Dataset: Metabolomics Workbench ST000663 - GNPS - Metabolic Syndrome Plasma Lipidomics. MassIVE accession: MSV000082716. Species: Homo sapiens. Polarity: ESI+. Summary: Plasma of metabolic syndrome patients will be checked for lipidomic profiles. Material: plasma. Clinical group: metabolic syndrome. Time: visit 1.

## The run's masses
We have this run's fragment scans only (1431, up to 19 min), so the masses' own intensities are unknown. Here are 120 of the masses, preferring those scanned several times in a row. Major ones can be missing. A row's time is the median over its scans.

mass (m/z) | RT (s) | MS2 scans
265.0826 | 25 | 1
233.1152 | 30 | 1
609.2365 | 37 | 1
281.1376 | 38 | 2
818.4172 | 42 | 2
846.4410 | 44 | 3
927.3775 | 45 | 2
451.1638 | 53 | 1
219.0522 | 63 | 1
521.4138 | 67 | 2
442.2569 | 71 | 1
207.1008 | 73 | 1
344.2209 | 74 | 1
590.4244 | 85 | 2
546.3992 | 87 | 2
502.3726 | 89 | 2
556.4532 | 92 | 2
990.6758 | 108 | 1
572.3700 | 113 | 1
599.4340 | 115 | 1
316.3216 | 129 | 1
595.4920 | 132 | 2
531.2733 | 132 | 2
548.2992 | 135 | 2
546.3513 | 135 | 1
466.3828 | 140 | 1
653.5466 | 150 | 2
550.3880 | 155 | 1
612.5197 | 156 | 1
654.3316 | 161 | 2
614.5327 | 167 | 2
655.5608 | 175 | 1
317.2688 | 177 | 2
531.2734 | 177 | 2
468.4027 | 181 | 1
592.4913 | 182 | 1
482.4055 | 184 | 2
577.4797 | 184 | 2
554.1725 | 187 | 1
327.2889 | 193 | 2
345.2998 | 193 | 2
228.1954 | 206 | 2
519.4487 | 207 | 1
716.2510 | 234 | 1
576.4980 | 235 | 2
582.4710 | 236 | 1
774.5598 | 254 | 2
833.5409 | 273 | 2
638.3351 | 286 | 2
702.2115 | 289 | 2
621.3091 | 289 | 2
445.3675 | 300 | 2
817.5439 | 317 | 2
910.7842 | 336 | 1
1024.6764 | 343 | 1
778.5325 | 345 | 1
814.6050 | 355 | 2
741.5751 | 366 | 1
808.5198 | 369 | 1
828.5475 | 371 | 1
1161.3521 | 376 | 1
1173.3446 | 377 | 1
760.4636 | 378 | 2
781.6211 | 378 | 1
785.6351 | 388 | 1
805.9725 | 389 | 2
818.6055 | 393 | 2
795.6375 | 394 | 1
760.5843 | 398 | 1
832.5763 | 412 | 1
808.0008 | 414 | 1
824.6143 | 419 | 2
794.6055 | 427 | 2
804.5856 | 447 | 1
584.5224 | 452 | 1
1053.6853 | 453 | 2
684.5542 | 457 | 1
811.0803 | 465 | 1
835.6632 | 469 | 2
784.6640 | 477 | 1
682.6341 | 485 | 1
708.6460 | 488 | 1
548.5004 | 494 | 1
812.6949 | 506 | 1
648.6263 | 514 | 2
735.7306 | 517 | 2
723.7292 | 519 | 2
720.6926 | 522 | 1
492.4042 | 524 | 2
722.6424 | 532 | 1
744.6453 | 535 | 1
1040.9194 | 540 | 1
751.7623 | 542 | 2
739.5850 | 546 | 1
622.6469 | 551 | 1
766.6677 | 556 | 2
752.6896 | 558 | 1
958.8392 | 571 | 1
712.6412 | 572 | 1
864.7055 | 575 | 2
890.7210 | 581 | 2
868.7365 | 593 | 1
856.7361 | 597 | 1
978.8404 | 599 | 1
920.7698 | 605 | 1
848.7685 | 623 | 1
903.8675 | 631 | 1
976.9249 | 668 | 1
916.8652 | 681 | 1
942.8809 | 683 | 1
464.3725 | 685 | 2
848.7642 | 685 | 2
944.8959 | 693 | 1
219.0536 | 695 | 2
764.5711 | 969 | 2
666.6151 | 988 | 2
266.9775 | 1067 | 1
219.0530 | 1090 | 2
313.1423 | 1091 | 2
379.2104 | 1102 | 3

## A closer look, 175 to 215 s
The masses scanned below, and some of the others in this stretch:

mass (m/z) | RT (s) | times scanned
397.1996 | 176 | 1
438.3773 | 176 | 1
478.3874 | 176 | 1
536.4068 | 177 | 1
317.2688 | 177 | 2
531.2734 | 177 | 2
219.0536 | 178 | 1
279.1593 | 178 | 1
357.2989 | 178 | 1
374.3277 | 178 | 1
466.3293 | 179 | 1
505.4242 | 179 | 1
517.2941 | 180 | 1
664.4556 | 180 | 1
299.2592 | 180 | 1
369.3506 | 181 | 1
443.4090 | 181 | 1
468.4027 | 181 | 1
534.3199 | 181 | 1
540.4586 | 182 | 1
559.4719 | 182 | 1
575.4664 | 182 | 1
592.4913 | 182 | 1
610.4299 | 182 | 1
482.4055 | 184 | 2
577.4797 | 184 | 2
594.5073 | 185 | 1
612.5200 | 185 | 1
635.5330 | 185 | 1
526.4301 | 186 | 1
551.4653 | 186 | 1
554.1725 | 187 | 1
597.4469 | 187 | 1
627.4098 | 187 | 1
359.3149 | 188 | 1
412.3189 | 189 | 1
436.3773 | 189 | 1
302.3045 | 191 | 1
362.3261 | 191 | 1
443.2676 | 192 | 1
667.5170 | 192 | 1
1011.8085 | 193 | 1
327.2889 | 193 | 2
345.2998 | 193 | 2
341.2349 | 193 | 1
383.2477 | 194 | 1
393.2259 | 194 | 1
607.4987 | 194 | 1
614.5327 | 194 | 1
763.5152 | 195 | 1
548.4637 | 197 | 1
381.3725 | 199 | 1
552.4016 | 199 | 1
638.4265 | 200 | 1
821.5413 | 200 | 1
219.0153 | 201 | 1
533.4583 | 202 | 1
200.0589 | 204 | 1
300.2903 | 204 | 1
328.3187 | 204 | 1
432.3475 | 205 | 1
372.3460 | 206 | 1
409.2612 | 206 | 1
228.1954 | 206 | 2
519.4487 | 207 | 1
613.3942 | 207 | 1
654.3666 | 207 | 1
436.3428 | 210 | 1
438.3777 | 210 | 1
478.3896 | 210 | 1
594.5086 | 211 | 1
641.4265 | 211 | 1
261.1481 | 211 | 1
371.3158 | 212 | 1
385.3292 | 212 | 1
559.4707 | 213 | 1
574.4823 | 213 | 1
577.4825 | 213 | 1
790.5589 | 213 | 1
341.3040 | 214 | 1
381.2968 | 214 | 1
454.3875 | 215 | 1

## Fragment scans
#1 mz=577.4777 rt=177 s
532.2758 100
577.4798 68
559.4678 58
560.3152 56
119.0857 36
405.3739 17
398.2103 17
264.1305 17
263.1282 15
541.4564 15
Ion formula probably C36H65O5+. A better scan would help confirm this.

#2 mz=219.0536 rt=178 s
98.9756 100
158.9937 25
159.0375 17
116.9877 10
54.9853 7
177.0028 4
Likely metal adduct ion. Estimated probability 0.60.

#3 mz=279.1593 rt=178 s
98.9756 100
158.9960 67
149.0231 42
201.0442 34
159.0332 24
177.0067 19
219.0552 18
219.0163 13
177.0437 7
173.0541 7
Likely calcium adduct ion: CaC10H27N2O4+. Estimated probability 0.73.

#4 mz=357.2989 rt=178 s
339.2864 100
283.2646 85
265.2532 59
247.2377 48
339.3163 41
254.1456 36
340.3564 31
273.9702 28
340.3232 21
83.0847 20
The ion is C21H41O4+.

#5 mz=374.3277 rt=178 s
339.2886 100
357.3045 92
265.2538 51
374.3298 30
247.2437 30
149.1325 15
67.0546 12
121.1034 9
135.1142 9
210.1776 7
Ion formula probably C21H44NO4+. This ion alone may not settle the call. Estimated probability 0.64.
Assigned peaks: 67.0546 C5H7+; 149.1325 C11H17+; 247.2437 C18H31+; 265.2538 C18H33O+; 339.2886 C21H39O3+ loss of H2O + NH3; 374.3298 C21H44NO4+ (precursor)

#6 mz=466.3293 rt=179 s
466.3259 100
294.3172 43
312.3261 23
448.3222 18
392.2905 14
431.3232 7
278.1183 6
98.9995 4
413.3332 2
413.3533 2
Precursor loses H2O to 448.3222. Formula candidates: C23H49NO6P+ 0.78. If right, neutral C23H48NO6P, [M+H]+. Under C23H49NO6P+: fragment formulas: 448.3222 C23H47NO5P+, 312.3261 C20H42NO+, 294.3172 C20H40N+.

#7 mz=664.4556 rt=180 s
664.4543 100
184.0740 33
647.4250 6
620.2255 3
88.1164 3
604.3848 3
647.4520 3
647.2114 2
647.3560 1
Likely formula C34H66NO9P ([M+H]+, ion C34H67NO9P+). Estimated probability 0.72. Likely class: Glycerophospholipids. A better scan would help confirm this.
Assigned peaks: 184.0740 C5H15NO4P+; 664.4543 C34H67NO9P+ (precursor)

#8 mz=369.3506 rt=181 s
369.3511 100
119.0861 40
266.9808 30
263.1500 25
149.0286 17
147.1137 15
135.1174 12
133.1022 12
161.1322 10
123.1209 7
The ion is C27H45+. A better scan would help confirm this.

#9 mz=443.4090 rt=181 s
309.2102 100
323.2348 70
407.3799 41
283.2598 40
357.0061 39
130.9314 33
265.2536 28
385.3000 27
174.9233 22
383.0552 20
Ion formula probably C27H55O4+. A better scan would help confirm this. Some main peaks are unassigned, so the spectrum may be mixed.

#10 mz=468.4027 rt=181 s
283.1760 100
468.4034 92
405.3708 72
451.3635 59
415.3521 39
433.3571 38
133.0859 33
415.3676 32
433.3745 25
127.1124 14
Ion formula probably C28H54NO4+. A better scan would help confirm this.

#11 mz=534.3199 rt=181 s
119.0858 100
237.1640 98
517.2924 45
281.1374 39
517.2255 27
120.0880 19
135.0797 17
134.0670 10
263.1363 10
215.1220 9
By mass alone: 119.0858 C9H11+.

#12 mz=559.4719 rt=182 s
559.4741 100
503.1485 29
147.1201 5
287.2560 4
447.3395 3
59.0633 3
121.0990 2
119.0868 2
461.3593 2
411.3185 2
Ion formula probably C36H63O4+. A better scan would help confirm this.

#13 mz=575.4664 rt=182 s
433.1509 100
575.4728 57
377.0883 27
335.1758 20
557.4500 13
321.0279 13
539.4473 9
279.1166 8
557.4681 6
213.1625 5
Ion formula probably C36H63O5+. The call may need more than this one scan. Some main peaks are unassigned, so the spectrum may be mixed.

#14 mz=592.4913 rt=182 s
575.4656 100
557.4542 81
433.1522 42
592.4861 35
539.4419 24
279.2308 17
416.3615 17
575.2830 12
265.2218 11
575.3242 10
Ion formula probably C36H66NO5+. A better scan would help confirm this. Estimated probability 0.78.
Assigned peaks: 279.2308 C18H31O2+; 557.4542 C36H61O4+ loss of H2O + NH3; 575.4656 C36H63O5+ loss of NH3

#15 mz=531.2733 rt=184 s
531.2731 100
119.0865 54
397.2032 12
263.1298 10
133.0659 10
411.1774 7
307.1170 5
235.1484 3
Ion formula probably C33H39O6+. This ion alone may not settle the call. Estimated probability 0.61.
Assigned peaks: 119.0865 C9H11+; 133.0659 C9H9O+; 235.1484 C18H19+; 263.1298 C15H19O4+; 307.1170 C16H19O6+; 397.2032 C24H29O5+; 531.2731 C33H39O6+ (precursor)

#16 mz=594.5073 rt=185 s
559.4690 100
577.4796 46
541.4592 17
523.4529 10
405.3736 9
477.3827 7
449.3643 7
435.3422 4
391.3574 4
Ion formula probably C36H68NO5+. This ion alone may not settle the call.

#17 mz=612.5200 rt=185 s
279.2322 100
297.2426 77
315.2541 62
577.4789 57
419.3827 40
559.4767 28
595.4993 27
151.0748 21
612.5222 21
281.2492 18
Ion formula probably C36H70NO6+.
Assigned peaks: 151.0748 C9H11O2+; 279.2322 C18H31O2+; 281.2492 C18H33O2+; 297.2426 C18H33O3+; 315.2541 C18H35O4+; 559.4767 C36H63O4+ loss of 2 H2O + NH3; 612.5222 C36H70NO6+ (precursor)

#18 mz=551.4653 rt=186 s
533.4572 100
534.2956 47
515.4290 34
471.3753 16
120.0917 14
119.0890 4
Ion formula probably C34H63O5+. A better scan would help confirm this.

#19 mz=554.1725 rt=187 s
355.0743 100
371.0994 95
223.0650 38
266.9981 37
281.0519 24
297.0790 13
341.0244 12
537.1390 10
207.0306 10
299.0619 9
Likely siloxane background ion. Estimated probability 0.95.

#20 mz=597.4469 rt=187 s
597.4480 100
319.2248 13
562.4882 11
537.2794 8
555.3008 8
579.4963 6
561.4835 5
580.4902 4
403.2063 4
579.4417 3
The ion is C36H62NaO5+. This ion alone may not settle the call.

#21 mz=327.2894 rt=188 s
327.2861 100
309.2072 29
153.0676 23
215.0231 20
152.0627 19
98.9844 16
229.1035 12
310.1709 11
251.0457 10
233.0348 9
Ion formula probably C20H39O3+. A better scan would help confirm this.

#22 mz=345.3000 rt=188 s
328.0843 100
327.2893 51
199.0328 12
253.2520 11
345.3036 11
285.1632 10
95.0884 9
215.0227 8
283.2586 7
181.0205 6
The ion is C20H41O4+.

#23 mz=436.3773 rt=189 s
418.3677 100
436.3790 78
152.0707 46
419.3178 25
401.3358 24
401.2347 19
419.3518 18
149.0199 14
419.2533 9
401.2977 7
The ion is C27H50NO3+. A better scan would help confirm this. Estimated probability 0.92.
Assigned peaks: 152.0707 C8H10NO2+; 418.3677 C27H48NO2+ loss of H2O; 419.3518 C27H47O3+ loss of NH3; 436.3790 C27H50NO3+ (precursor)

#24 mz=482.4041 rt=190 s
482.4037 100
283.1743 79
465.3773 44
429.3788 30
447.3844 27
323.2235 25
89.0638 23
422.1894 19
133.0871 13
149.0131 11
The ion is C25H56NO7+. A better scan would help confirm this.

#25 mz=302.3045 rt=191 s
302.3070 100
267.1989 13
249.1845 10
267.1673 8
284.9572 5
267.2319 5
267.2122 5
Ion formula probably C18H40NO2+.

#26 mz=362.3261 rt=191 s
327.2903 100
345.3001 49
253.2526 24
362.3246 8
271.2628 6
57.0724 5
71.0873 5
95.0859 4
Probably MG 17:0, C20H40O4, as [M+NH4]+. Estimated probability 0.83.
Assigned peaks: 95.0859 C7H11+; 253.2526 C17H33O+; 271.2628 C17H35O2+ loss of C3H9NO2; 327.2903 C20H39O3+ loss of H2O + NH3; 345.3001 C20H41O4+ loss of NH3; 362.3246 C20H44NO4+ (precursor)

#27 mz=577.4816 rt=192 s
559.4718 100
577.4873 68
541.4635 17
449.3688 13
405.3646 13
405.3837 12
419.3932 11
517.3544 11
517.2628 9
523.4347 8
Ion formula probably C36H65O5+. Estimated probability 0.83.
Assigned peaks: 523.4347 C32H59O5+ loss of C4H6; 541.4635 C36H61O3+ loss of 2 H2O; 559.4718 C36H63O4+ loss of H2O; 577.4873 C36H65O5+ (precursor)

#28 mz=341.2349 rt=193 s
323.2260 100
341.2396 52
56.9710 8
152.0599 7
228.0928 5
Likely calcium adduct ion: CaC18H37O3+. Estimated probability 0.53.

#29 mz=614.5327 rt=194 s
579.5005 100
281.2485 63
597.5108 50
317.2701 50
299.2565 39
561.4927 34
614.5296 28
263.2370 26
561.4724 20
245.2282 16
Likely formula C36H68O6 ([M+NH4]+, ion C36H72NO6+). Estimated probability 0.87.
Assigned peaks: 245.2282 C18H29+; 263.2370 C18H31O+; 281.2485 C18H33O2+; 317.2701 C18H37O4+; 561.4927 C36H65O4+ loss of 2 H2O + NH3; 579.5005 C36H67O5+ loss of H2O + NH3; 597.5108 C36H69O6+ loss of NH3; 614.5296 C36H72NO6+ (precursor)

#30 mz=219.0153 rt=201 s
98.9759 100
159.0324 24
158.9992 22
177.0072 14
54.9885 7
Likely metal adduct ion. Estimated probability 0.66.

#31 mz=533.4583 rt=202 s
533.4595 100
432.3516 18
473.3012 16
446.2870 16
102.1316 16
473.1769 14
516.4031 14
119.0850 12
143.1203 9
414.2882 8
By mass alone: 119.0850 C9H11+.

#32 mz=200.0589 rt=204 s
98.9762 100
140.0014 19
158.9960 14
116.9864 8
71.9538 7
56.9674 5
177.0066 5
Likely calcium adduct ion: CaC7H14NO3+. Estimated probability 0.58.

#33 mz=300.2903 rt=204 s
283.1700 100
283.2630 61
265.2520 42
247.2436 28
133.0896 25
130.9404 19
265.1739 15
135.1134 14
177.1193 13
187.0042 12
The ion is C18H38NO2+.

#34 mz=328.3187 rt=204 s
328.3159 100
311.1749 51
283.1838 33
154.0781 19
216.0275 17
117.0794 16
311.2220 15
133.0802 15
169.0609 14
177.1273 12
Not annotated.

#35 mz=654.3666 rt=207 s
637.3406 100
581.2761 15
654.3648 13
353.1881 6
Precursor loses NH3 to 637.3406. Formula candidates: C28H57NNaO14+ 0.16.

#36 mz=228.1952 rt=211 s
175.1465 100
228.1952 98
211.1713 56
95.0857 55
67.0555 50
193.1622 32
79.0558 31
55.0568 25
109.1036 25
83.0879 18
The ion is C13H26NO2+. A better scan would help confirm this.

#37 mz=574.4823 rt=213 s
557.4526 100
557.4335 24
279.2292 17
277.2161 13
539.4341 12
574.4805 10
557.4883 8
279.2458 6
The ion is C36H64NO4+. A better scan would help confirm this.

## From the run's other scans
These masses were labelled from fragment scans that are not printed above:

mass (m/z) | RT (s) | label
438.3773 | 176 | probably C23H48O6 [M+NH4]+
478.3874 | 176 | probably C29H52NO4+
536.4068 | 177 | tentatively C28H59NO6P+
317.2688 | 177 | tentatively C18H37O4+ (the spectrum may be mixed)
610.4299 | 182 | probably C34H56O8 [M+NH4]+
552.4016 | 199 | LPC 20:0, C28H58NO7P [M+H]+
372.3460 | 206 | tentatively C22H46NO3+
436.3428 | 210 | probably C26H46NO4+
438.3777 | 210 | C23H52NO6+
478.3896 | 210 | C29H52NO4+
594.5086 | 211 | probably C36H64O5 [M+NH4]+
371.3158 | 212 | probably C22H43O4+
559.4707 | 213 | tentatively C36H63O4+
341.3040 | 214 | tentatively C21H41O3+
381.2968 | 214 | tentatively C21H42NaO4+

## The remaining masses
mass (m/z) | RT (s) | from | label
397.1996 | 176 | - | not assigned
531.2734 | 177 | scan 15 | tentatively C33H39O6+
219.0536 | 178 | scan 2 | probably a metal adduct ion
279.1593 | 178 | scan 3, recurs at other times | probably a calcium adduct ion (perhaps background, or a peak's tail)
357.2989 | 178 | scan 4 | probably C21H41O4+
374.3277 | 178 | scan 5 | tentatively C21H44NO4+
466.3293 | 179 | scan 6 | not assigned
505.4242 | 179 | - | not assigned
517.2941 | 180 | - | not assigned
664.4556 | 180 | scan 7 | probably C34H66NO9P [M+H]+
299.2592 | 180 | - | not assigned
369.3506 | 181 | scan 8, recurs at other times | probably C27H45+ (perhaps background, or a peak's tail)
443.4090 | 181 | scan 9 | tentatively C27H55O4+ (the spectrum may be mixed)
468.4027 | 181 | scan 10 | tentatively C28H54NO4+
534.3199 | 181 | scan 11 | not assigned
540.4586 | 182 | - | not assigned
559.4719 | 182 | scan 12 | tentatively C36H63O4+
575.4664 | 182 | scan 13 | tentatively C36H63O5+ (the spectrum may be mixed)
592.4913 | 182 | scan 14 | tentatively C36H66NO5+
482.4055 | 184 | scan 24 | probably C25H56NO7+
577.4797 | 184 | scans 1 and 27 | tentatively C36H65O5+
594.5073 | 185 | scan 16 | tentatively C36H68NO5+
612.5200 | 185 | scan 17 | tentatively C36H70NO6+
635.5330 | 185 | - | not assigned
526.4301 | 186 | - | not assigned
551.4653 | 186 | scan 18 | tentatively C34H63O5+
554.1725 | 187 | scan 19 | probably a siloxane background ion
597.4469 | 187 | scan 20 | probably C36H62NaO5+
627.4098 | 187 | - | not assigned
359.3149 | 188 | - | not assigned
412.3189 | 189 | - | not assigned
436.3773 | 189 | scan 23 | probably C27H50NO3+
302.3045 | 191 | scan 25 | tentatively C18H40NO2+
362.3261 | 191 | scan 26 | likely MG 17:0, C20H40O4 [M+NH4]+
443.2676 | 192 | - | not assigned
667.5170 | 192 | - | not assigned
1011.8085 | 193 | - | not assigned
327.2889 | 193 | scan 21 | tentatively C20H39O3+
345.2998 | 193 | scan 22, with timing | probably [M+H]+ of the molecule that gives 362.3261 (likely MG 17:0)
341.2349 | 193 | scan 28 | probably a calcium adduct ion
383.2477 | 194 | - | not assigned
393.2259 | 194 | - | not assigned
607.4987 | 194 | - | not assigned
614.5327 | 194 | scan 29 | probably C36H68O6 [M+NH4]+
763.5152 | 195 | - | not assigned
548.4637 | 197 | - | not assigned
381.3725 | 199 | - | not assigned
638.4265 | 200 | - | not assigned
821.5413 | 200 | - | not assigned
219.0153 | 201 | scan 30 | probably a metal adduct ion
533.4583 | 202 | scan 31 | not assigned
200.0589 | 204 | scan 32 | probably a calcium adduct ion
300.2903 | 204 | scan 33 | probably C18H38NO2+
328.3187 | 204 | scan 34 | not assigned
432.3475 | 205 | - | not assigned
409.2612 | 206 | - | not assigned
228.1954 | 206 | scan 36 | probably C13H26NO2+
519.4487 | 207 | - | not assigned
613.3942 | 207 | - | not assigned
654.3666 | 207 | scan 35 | not assigned
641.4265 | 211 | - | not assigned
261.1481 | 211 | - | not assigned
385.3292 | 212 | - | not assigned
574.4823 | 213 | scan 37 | probably C36H64NO4+
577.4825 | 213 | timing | probably [M+H]+ of the molecule that gives 594.5086 (C36H64O5)
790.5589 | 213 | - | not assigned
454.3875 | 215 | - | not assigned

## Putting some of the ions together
- At 191 s, 2 masses probably come from one molecule, likely MG 17:0 (C20H40O4): 362.3261 [M+NH4]+ and 345.2998 [M+H]+.
- At 211 s, 2 masses probably come from one molecule, C36H64O5: 594.5086 [M+NH4]+ and 577.4825 [M+H]+.